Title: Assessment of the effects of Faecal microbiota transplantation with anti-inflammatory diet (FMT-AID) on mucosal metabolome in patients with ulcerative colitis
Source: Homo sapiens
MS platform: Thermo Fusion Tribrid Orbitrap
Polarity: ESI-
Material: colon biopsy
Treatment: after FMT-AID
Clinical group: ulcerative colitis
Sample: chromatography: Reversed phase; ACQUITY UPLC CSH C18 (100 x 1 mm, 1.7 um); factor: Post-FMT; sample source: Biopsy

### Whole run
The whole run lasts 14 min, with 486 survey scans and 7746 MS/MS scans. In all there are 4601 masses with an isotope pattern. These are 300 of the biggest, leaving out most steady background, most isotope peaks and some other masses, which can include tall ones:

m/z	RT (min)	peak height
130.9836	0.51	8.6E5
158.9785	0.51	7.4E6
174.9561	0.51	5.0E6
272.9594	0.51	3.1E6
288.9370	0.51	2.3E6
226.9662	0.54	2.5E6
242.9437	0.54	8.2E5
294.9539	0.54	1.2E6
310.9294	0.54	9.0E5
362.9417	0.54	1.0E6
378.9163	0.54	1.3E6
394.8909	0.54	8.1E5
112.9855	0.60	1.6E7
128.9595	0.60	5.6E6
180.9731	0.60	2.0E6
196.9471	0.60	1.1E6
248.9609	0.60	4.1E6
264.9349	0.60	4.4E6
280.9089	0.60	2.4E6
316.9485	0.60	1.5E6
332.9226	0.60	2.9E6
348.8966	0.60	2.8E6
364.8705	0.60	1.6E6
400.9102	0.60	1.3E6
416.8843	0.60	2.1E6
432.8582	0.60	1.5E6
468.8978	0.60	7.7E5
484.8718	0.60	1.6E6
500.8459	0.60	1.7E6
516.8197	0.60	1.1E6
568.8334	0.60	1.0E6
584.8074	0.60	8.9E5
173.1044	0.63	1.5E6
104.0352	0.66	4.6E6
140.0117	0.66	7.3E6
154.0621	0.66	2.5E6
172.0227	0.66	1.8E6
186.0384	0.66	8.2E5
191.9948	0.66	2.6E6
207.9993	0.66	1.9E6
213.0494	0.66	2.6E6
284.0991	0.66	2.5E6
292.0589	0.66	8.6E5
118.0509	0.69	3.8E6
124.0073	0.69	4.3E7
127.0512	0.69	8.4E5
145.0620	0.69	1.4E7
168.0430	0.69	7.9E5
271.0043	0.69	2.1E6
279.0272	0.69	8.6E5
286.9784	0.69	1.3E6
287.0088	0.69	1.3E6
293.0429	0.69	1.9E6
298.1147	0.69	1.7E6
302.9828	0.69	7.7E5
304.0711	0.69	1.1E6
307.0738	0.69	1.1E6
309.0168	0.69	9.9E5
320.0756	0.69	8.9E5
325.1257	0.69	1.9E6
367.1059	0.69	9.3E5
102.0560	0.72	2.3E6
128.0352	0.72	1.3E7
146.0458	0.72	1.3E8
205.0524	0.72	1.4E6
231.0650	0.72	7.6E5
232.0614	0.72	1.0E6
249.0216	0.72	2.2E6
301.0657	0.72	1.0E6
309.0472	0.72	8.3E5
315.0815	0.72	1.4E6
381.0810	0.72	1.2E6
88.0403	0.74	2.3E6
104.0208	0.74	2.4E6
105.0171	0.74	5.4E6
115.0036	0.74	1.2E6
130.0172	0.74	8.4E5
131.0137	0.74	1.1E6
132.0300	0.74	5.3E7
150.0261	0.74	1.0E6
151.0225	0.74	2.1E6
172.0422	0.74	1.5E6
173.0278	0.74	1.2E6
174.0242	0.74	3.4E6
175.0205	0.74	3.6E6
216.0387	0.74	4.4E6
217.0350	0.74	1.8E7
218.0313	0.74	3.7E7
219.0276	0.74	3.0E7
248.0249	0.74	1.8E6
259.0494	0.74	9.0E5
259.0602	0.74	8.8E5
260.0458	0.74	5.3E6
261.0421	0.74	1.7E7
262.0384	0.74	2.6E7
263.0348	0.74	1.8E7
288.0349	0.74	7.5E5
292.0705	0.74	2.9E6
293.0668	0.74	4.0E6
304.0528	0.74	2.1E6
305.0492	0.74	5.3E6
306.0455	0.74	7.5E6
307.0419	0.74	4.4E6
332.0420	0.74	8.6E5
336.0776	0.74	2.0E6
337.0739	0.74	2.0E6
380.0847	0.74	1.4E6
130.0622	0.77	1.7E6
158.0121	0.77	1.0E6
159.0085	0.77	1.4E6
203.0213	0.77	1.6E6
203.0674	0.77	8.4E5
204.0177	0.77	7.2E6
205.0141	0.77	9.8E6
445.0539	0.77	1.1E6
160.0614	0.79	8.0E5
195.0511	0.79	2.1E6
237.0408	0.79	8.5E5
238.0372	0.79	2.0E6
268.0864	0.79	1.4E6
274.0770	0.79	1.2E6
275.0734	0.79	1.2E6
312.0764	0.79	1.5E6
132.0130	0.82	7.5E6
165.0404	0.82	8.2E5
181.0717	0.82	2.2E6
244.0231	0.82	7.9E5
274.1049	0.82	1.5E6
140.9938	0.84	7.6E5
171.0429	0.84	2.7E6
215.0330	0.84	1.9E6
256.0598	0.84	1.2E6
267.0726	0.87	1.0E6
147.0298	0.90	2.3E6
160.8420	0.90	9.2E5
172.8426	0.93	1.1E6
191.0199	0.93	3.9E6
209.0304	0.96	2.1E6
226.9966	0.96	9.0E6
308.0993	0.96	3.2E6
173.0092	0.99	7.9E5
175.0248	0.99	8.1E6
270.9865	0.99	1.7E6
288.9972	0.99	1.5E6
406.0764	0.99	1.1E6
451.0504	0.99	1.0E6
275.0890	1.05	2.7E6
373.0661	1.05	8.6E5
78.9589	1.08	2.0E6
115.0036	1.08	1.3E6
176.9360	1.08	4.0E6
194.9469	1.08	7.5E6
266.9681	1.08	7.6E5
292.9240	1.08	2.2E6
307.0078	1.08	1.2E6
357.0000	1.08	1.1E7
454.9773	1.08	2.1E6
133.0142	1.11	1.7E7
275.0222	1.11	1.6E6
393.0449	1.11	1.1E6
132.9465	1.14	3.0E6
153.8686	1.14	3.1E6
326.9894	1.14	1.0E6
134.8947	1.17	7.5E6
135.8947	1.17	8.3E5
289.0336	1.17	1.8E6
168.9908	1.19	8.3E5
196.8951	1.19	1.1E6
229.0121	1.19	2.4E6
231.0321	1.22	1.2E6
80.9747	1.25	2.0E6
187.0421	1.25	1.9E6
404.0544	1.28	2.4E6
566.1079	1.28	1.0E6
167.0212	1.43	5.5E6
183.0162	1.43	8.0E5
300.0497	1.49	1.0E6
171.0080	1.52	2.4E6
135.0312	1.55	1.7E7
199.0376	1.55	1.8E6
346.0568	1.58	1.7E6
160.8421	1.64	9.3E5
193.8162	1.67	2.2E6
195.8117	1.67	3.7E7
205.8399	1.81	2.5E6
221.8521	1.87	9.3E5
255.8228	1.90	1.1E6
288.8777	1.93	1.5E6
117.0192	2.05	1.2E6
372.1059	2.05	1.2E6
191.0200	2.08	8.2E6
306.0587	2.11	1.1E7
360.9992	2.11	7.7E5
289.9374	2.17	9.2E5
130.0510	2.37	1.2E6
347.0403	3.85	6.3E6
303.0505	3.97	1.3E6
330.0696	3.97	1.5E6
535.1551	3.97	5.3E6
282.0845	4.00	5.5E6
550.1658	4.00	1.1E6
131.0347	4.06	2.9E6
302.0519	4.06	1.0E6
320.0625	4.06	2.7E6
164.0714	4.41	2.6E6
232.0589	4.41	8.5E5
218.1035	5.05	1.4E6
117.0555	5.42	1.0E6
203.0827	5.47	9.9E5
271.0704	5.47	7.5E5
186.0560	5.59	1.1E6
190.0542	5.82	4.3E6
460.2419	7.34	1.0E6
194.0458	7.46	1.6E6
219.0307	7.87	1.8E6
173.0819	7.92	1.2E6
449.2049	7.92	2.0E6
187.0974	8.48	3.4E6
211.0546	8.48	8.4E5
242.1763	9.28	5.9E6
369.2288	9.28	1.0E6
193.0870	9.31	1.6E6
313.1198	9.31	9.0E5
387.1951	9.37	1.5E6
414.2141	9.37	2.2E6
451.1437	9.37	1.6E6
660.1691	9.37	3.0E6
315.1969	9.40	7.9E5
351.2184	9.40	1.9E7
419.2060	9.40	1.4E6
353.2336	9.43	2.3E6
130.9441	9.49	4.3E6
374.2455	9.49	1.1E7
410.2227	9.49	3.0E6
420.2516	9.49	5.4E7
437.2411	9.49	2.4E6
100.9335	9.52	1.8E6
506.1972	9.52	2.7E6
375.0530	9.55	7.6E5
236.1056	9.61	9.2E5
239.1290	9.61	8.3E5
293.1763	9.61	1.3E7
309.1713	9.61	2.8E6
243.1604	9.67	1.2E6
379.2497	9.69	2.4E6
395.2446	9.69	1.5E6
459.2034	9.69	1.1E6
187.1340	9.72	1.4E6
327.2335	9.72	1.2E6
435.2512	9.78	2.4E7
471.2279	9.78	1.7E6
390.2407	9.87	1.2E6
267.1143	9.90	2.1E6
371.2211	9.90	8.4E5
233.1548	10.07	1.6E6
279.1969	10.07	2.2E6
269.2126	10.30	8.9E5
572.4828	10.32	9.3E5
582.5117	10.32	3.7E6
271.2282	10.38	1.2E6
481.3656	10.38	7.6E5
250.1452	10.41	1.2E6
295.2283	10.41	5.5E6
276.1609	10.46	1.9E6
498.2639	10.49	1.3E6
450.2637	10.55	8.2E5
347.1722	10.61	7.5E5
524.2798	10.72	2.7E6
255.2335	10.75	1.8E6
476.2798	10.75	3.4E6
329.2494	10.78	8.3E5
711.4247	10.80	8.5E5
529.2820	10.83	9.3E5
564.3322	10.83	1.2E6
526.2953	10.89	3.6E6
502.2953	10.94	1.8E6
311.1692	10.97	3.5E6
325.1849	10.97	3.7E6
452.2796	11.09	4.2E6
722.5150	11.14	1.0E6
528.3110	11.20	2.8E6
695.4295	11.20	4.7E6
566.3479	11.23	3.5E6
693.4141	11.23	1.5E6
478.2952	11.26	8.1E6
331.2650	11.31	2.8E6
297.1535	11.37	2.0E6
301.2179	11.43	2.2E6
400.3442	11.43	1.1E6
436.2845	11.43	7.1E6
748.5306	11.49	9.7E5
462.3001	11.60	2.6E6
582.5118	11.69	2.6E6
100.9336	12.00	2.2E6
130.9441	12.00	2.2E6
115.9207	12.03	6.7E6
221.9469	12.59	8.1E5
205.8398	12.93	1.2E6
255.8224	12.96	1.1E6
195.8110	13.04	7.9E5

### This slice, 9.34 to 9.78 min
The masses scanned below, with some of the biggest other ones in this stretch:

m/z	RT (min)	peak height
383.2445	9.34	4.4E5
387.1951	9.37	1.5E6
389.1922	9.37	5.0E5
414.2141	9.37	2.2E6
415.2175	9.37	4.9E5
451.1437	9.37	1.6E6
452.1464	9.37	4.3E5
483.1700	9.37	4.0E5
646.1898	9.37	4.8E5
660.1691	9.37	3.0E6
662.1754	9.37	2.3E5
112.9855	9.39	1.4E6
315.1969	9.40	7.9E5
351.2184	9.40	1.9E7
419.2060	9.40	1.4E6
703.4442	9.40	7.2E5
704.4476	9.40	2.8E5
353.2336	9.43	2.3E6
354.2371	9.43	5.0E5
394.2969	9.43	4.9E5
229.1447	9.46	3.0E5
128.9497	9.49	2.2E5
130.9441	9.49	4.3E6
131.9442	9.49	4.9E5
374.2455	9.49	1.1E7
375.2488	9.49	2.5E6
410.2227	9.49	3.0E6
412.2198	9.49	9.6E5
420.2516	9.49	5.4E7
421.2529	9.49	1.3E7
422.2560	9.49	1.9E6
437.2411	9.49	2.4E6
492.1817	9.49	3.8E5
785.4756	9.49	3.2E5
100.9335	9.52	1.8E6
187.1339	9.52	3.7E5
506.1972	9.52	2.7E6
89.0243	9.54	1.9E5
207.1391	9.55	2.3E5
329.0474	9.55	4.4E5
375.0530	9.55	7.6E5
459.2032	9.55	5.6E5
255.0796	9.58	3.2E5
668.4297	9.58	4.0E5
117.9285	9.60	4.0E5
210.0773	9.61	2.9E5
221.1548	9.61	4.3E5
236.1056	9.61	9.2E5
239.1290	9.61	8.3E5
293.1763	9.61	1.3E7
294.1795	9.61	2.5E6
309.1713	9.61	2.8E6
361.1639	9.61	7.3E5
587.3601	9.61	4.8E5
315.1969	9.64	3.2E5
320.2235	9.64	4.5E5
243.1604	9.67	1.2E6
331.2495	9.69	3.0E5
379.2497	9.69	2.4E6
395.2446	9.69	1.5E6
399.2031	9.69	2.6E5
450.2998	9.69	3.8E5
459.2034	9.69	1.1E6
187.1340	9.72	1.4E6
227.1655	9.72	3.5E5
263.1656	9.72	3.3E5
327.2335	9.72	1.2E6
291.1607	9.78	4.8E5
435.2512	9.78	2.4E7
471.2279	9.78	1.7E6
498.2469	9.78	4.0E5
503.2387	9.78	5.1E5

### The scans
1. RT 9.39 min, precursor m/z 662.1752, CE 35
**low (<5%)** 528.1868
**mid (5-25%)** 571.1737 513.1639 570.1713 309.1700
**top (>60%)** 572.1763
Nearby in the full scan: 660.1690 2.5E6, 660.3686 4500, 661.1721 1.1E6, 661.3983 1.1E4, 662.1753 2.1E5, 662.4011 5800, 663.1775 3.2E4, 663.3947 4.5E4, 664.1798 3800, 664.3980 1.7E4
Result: Tentative formulas, best first: C38H27F3N3O3S- 0.23. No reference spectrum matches.

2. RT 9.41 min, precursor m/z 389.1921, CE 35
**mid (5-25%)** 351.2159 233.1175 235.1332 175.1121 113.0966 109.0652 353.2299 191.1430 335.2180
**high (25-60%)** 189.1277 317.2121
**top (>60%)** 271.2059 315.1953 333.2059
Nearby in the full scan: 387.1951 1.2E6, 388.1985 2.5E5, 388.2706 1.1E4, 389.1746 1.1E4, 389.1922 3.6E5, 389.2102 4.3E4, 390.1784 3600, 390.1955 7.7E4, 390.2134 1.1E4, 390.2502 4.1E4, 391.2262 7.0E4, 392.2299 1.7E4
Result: Likely Prostaglandin E2, CCCCCC(O)C=CC1C(O)CC(=O)C1CC=CCCCC(=O)O or a close isomer (C20H32O5, [M+Cl]-). Likely class: Fatty Acyls. What was isolated is the M+2 isotope of that ion.

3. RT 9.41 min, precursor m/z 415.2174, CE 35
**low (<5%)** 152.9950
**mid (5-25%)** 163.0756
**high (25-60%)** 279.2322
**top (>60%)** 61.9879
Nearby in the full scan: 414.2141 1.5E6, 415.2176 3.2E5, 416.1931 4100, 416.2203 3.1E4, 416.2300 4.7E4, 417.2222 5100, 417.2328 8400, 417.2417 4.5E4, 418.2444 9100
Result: Tentative composition C20H32NO8-. What was isolated is the M+1 isotope of that ion.

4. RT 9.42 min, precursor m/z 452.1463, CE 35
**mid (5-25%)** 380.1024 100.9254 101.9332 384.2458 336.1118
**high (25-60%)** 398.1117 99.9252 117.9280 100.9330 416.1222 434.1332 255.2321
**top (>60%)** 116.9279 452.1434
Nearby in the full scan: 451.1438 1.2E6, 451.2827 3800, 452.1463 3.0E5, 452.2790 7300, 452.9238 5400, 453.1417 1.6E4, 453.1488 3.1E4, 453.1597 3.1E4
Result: Precursor loses H2O to 434.1332, 2 H2O to 416.1222, 3 H2O to 398.1117. Formula: undetermined. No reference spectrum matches.

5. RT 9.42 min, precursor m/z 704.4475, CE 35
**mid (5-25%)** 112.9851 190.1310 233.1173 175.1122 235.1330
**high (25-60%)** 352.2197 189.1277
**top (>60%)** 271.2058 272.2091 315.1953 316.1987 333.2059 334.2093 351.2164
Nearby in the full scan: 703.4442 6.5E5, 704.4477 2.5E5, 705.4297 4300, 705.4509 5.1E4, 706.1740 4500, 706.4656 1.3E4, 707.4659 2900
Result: Composition C40H63O10-; not identified further. What was isolated is the M+1 isotope of that ion.

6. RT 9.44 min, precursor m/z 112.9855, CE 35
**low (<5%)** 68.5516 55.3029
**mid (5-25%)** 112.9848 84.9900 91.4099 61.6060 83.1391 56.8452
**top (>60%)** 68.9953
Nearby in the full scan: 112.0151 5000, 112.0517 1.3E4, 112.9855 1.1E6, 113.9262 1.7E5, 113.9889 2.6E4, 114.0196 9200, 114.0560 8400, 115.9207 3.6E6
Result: [M-H]- of C2HF3O2, probably Trifluoroacetic acid, O=C(O)C(F)(F)F.
Annotated peaks:
  112.9848: precursor
  84.9900: CF3O- (loss of CO)
  68.9953: CF3- (loss of CO2)
Structure candidates for C2HF3O2 [M-H]-, most likely first:
  Trifluoroacetic acid, O=C(O)C(F)(F)F (81%)
  not listed (19%)

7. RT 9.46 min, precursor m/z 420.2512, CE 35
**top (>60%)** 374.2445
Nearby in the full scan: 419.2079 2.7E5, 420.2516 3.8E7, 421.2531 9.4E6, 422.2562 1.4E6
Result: Composition C22H34N3O5-; not identified further. Likely class: Benzene and substituted derivatives. A better scan would help confirm this.
Annotated peaks:
  374.2445: C21H32N3O3- (loss of CH2O2)

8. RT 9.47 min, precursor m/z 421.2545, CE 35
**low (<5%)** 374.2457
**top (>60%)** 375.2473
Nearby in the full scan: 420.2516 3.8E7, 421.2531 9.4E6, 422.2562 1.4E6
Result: Composition C22H34N3O5-; not identified further. What was isolated is the M+1 isotope of that ion.

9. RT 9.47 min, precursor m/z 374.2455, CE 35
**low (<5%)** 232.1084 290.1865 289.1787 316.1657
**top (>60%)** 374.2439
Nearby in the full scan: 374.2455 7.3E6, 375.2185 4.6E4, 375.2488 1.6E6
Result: Appears at about the same time as scan 7, and together they fit one molecule, C21H33N3O3, as [M+HCOO]- there and [M-H]- here. [M-H]- of C21H33N3O3; best candidate, uncertain: CC(C)(C)C(=O)Nc1cc(NC(=O)C(C)(C)C)cc(NC(=O)C(C)(C)C)c1. Likely class: Benzene and substituted derivatives.
Annotated peaks:
  374.2439: precursor
  316.1657: C17H22N3O3- (loss of C4H10)
  290.1865: C16H24N3O2- (loss of C5H8O)
  289.1787: C18H25O3- (loss of C3H7N3)
  232.1084: C12H14N3O2-
Structure candidates for C21H33N3O3 [M-H]-, most likely first:
  CC(C)(C)C(=O)Nc1cc(NC(=O)C(C)(C)C)cc(NC(=O)C(C)(C)C)c1 (65%)
  CC(C)(C)C(=O)Nc1ccc(NC(=O)C(C)(C)C)c(NC(=O)C(C)(C)C)c1 (3%)
  not listed (32%)

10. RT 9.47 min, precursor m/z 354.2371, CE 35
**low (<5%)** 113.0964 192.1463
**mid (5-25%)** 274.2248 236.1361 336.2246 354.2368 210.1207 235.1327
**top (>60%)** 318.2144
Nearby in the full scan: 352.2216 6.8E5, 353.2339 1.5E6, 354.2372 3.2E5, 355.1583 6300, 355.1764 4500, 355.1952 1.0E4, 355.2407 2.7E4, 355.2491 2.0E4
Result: Composition C20H33O5-; not identified further. What was isolated is the M+1 isotope of that ion.

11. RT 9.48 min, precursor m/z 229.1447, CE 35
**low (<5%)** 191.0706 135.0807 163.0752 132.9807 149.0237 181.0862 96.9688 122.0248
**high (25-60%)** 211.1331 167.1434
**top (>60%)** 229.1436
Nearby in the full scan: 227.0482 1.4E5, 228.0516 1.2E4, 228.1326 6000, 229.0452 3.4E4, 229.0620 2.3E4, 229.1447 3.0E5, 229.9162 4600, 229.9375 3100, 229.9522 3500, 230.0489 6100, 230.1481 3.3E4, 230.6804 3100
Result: Tentatively Dodecanedioic acid, O=C(O)CCCCCCCCCCC(=O)O or a related isomer (C12H22O4, [M-H]-). Likely class: Fatty Acyls.
Annotated peaks:
  229.1436: precursor
  211.1331: C12H19O3- (loss of H2O)
  181.0862: C10H13O3-
  167.1434: C11H19O- (loss of CH2O3)
  163.0752: C10H11O2-
  135.0807: C9H11O-

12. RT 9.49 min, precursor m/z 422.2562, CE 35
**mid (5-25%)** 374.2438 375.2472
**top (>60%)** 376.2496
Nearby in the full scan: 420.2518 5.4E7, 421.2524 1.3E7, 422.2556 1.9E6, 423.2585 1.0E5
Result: Tentative composition C22H34N3O5-. What was isolated is the M+2 isotope of that ion.

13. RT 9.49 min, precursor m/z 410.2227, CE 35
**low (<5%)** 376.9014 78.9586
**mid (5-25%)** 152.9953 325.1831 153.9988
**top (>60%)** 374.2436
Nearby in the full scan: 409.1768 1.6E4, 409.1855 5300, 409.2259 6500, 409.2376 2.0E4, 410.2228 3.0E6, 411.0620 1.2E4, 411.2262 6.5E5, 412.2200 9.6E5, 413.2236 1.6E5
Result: Appears at about the same time as scan 9, and together they fit one molecule, C21H33N3O3, as [M-H]- there and [M+Cl]- here. So this ion is probably C21H33ClN3O3-.
Annotated peaks:
  374.2436: C21H32N3O3- (loss of HCl)
  78.9586: CClO2-

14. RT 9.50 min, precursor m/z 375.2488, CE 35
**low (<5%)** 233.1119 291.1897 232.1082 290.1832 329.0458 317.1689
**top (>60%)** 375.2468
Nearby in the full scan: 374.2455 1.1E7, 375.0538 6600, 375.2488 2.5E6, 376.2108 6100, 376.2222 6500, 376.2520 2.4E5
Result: Tentative composition C21H32N3O3-. What was isolated is the M+1 isotope of that ion.

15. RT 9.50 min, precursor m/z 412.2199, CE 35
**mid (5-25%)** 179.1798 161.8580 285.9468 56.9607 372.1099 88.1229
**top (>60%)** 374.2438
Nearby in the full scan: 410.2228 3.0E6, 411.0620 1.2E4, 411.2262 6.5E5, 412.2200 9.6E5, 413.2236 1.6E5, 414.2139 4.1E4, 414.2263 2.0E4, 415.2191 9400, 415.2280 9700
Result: Tentative composition C21H33ClN3O3-. What was isolated is the M+2 isotope of that ion.

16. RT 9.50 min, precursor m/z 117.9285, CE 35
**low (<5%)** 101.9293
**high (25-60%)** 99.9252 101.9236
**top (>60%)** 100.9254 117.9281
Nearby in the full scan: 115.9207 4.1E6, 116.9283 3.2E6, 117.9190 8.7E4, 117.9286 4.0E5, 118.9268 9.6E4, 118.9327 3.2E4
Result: Reads as inorganic or metal-containing ion. A better scan would help confirm this.

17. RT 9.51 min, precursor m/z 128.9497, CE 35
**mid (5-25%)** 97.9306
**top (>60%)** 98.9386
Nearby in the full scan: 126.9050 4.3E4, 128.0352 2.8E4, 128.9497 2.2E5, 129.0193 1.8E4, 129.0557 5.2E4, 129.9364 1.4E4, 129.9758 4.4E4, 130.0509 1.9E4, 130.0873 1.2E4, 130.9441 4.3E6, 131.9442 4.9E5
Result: Reads as inorganic or metal-containing ion.

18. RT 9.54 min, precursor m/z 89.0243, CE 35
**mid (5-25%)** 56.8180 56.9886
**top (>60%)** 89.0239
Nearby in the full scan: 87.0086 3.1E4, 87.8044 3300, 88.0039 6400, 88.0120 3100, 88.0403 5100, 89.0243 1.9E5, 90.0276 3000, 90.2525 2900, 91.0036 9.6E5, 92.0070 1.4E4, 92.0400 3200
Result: Tentative composition C3H5O3-. A better scan would help confirm this.

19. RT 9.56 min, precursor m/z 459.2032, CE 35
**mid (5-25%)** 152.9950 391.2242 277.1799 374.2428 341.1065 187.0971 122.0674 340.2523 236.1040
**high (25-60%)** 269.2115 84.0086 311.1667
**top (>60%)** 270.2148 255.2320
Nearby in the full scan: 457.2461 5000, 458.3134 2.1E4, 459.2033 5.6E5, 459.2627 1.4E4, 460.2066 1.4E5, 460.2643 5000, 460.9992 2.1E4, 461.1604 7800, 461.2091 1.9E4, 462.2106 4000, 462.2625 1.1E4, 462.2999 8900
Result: Tentative composition C25H31O8-. A better scan would help confirm this. Some main peaks are unassigned, so the spectrum may be mixed.

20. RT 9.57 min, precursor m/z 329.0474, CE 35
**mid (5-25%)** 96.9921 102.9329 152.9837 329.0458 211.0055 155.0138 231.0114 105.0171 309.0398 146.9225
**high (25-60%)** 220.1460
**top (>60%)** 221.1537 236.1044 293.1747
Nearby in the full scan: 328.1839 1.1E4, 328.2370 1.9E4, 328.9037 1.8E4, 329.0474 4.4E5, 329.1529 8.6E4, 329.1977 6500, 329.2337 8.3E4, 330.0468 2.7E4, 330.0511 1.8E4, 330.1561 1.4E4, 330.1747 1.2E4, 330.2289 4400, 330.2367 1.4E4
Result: Precursor loses HF to 309.0398. Formula: undetermined. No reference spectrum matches.

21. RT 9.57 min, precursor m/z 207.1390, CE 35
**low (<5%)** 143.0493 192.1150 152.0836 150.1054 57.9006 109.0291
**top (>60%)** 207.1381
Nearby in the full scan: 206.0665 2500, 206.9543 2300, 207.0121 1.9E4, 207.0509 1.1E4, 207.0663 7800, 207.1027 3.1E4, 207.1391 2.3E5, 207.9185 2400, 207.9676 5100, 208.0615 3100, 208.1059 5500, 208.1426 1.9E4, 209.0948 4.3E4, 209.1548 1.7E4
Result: Tentative composition C13H19O2-. A better scan would help confirm this.

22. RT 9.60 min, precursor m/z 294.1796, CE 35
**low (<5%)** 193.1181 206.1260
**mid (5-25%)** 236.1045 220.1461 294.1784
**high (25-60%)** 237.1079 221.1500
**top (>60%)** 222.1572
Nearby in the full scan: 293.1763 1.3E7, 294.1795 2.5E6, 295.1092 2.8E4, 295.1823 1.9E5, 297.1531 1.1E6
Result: Composition C17H25O4-; not identified further. What was isolated is the M+1 isotope of that ion.

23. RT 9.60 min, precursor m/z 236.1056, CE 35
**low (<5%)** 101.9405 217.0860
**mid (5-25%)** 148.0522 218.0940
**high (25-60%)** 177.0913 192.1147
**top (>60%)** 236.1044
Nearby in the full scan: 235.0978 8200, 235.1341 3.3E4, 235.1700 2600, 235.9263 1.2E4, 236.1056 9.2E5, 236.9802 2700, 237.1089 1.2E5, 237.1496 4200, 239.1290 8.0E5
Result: Precursor loses H2O to 218.0940, CO2 to 192.1147. Tentative formulas, best first: C10H19ClNO3- 0.14. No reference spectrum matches.

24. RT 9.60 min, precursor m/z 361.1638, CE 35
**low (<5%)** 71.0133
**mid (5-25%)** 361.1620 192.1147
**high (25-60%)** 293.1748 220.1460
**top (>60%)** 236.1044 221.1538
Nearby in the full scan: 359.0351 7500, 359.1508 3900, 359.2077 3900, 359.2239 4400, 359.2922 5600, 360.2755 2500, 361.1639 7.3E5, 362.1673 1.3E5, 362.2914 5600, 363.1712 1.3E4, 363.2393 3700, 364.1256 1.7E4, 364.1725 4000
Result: [M-H+HCOONa]- of C17H26O4; best candidate, uncertain: CC(C)(C)C1=CC(O)(CCC(=O)O)C=C(C(C)(C)C)C1=O. Another ion of the same compound would help confirm this.
Annotated peaks:
  361.1620: precursor
  293.1748: C17H25O4- (loss of CHNaO2)
  236.1044: C13H16O4-•
  221.1538: C14H21O2-
  220.1460: C14H20O2-•
  71.0133: C3H3O2-

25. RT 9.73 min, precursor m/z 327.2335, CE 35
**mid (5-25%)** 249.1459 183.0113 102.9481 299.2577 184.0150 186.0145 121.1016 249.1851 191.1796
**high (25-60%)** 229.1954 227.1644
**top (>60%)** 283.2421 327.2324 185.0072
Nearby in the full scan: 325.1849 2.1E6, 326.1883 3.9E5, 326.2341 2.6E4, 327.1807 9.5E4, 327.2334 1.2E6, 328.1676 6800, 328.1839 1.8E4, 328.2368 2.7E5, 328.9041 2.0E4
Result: [M-H]- of FA 22:6, C22H32O2.

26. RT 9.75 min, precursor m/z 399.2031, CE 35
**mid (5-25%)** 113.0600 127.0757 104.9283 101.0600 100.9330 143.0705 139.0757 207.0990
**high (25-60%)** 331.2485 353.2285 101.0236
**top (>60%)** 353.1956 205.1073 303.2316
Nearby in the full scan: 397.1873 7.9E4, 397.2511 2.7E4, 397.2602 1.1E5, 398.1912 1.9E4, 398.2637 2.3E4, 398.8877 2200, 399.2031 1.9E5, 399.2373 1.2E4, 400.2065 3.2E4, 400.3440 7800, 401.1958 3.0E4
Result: Tentative composition C20H31O8-.
Annotated peaks:
  353.1956: C19H29O6- (loss of CH2O2)
  205.1073: C9H17O5-
  143.0705: C7H11O3-
  139.0757: C8H11O2-
  127.0757: C7H11O2-
  113.0600: C6H9O2-
  101.0600: C5H9O2-
  101.0236: C4H5O3-

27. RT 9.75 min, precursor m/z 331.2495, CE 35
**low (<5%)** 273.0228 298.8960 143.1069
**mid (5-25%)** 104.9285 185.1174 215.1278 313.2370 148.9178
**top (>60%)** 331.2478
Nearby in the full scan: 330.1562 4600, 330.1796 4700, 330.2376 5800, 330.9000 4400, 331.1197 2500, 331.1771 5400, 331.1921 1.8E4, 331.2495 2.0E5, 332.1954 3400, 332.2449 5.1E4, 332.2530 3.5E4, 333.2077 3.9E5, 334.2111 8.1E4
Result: C18H35O5-; most likely C18H36O5 as [M-H]-. No structure assigned. Likely class: Fatty Acyls.
Annotated peaks:
  331.2478: precursor
  313.2370: C18H33O4- (loss of H2O)
  215.1278: C11H19O4-
  185.1174: C10H17O3-
  143.1069: C8H15O2-
Structure candidates for C18H36O5 [M-H]-, most likely first:
  10,11,12-trihydroxyoctadecanoic acid, CCCCCCC(O)C(O)C(O)CCCCCCCCC(=O)O (21%)
  9,11,12-trihydroxyoctadecanoic acid, CCCCCCC(O)C(O)CC(O)CCCCCCCC(=O)O (7%)
  O=C(O)CCCCCCCCC(O)C(O)CCCCCCCO (in silico) (6%)
  not listed (66%)

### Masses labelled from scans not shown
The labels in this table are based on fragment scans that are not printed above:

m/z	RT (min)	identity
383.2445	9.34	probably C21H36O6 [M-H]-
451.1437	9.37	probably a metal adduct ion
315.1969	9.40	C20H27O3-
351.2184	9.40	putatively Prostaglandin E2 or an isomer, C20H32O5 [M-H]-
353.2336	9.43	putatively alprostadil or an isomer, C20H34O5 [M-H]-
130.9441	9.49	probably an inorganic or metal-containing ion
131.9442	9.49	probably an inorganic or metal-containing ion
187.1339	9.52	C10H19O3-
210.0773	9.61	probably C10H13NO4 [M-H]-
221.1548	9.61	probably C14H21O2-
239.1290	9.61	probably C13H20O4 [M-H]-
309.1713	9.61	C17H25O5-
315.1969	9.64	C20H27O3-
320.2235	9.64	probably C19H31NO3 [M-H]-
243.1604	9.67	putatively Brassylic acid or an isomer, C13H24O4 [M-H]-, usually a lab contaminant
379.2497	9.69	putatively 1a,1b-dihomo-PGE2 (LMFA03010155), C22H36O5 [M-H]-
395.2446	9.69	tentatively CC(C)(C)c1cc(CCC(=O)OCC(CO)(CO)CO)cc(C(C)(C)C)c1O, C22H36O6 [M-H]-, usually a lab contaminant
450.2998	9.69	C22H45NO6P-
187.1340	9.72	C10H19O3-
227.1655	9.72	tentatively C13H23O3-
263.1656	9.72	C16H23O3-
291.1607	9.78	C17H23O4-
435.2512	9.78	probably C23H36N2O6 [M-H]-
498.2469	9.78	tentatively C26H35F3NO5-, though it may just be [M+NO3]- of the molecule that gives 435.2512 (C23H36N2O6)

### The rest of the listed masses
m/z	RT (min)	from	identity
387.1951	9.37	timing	probably [M+Cl]- of the molecule that gives 351.2184 (putatively Prostaglandin E2 or an isomer)
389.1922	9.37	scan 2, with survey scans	probably an isotope peak of 387.1951
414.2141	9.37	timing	probably [M+NO3]- of the molecule that gives 351.2184 (putatively Prostaglandin E2 or an isomer)
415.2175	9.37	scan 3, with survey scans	probably an isotope peak of 414.2141
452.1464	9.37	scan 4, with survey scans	probably an isotope peak of 451.1437
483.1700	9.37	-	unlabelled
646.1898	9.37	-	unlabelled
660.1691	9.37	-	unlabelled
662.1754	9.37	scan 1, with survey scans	probably an isotope peak of 660.1691
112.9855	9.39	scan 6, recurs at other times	likely Trifluoroacetic acid, C2HF3O2 [M-H]-, usually a lab contaminant (perhaps background, or a peak's tail)
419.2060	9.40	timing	probably [M-H+HCOONa]- of the molecule that gives 351.2184 (putatively Prostaglandin E2 or an isomer)
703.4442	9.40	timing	probably [2M-H]- of the molecule that gives 351.2184 (putatively Prostaglandin E2 or an isomer)
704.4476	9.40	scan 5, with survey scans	probably an isotope peak of 703.4442
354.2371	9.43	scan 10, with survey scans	probably an isotope peak of 353.2336
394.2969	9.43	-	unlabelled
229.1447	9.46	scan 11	tentatively Dodecanedioic acid or an isomer, C12H22O4 [M-H]-
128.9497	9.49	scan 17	probably an inorganic or metal-containing ion
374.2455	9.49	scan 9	tentatively CC(C)(C)C(=O)Nc1cc(NC(=O)C(C)(C)C)cc(NC(=O)C(C)(C)C)c1, C21H33N3O3 [M-H]-, usually a lab contaminant
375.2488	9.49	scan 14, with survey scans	probably an isotope peak of 374.2455
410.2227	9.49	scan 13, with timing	probably [M+Cl]- of the molecule that gives 374.2455 (C21H33N3O3), usually a lab contaminant
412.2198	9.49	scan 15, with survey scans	probably an isotope peak of 410.2227
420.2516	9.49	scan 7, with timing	probably [M+HCOO]- of the molecule that gives 374.2455 (C21H33N3O3), usually a lab contaminant
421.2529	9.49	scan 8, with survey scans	probably an isotope peak of 420.2516
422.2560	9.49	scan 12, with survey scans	probably an isotope peak of 420.2516
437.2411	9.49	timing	probably [M+NO3]- of the molecule that gives 374.2455 (C21H33N3O3), usually a lab contaminant
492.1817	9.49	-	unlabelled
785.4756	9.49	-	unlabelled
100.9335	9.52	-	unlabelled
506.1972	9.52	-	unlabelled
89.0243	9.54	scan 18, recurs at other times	tentatively C3H5O3- (perhaps background, or a peak's tail)
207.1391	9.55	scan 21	tentatively C13H19O2-
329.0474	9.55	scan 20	unlabelled
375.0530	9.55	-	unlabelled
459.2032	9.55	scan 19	tentatively C25H31O8- (the spectrum may be mixed)
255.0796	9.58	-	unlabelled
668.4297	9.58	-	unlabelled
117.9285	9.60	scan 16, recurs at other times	probably an inorganic or metal-containing ion (perhaps background, or a peak's tail)
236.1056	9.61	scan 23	unlabelled
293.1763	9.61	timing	probably [M-H]- of the molecule that gives 361.1639 (tentatively CC(C)(C)C1=CC(O)(CCC(=O)O)C=C(C(C)(C)C)C1=O), usually a lab contaminant
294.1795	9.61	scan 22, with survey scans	probably an isotope peak of 293.1763
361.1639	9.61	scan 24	tentatively CC(C)(C)C1=CC(O)(CCC(=O)O)C=C(C(C)(C)C)C1=O, C17H26O4 [M-H+HCOONa]-, usually a lab contaminant
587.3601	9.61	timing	probably [2M-H]- of the molecule that gives 361.1639 (tentatively CC(C)(C)C1=CC(O)(CCC(=O)O)C=C(C(C)(C)C)C1=O), usually a lab contaminant
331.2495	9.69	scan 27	probably C18H36O5 [M-H]-
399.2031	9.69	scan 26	tentatively C20H31O8-
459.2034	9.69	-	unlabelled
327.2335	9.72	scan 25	likely FA 22:6, C22H32O2 [M-H]-
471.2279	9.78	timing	probably [M+Cl]- of the molecule that gives 435.2512 (C23H36N2O6)
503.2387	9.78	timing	probably [M-H+HCOONa]- of the molecule that gives 435.2512 (C23H36N2O6)

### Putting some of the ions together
- At 9.40 min, 5 masses probably come from one molecule, putatively Prostaglandin E2 or an isomer (C20H32O5): 351.2184 [M-H]-, 387.1951 [M+Cl]-, 414.2141 [M+NO3]-, 419.2060 [M-H+HCOONa]- and 703.4442 [2M-H]-.
- At 9.49 min, 4 masses probably come from one molecule, tentatively CC(C)(C)C(=O)Nc1cc(NC(=O)C(C)(C)C)cc(NC(=O)C(C)(C)C)c1 (C21H33N3O3), usually a lab contaminant: 374.2455 [M-H]-, 420.2516 [M+HCOO]-, 410.2227 [M+Cl]- and 437.2411 [M+NO3]-.
- At 9.61 min, 3 masses probably come from one molecule, tentatively CC(C)(C)C1=CC(O)(CCC(=O)O)C=C(C(C)(C)C)C1=O (C17H26O4), usually a lab contaminant: 361.1639 [M-H+HCOONa]-, 293.1763 [M-H]- and 587.3601 [2M-H]-.
- At 9.78 min, 3 masses probably come from one molecule, C23H36N2O6: 435.2512 [M-H]-, 471.2279 [M+Cl]- and 503.2387 [M-H+HCOONa]-.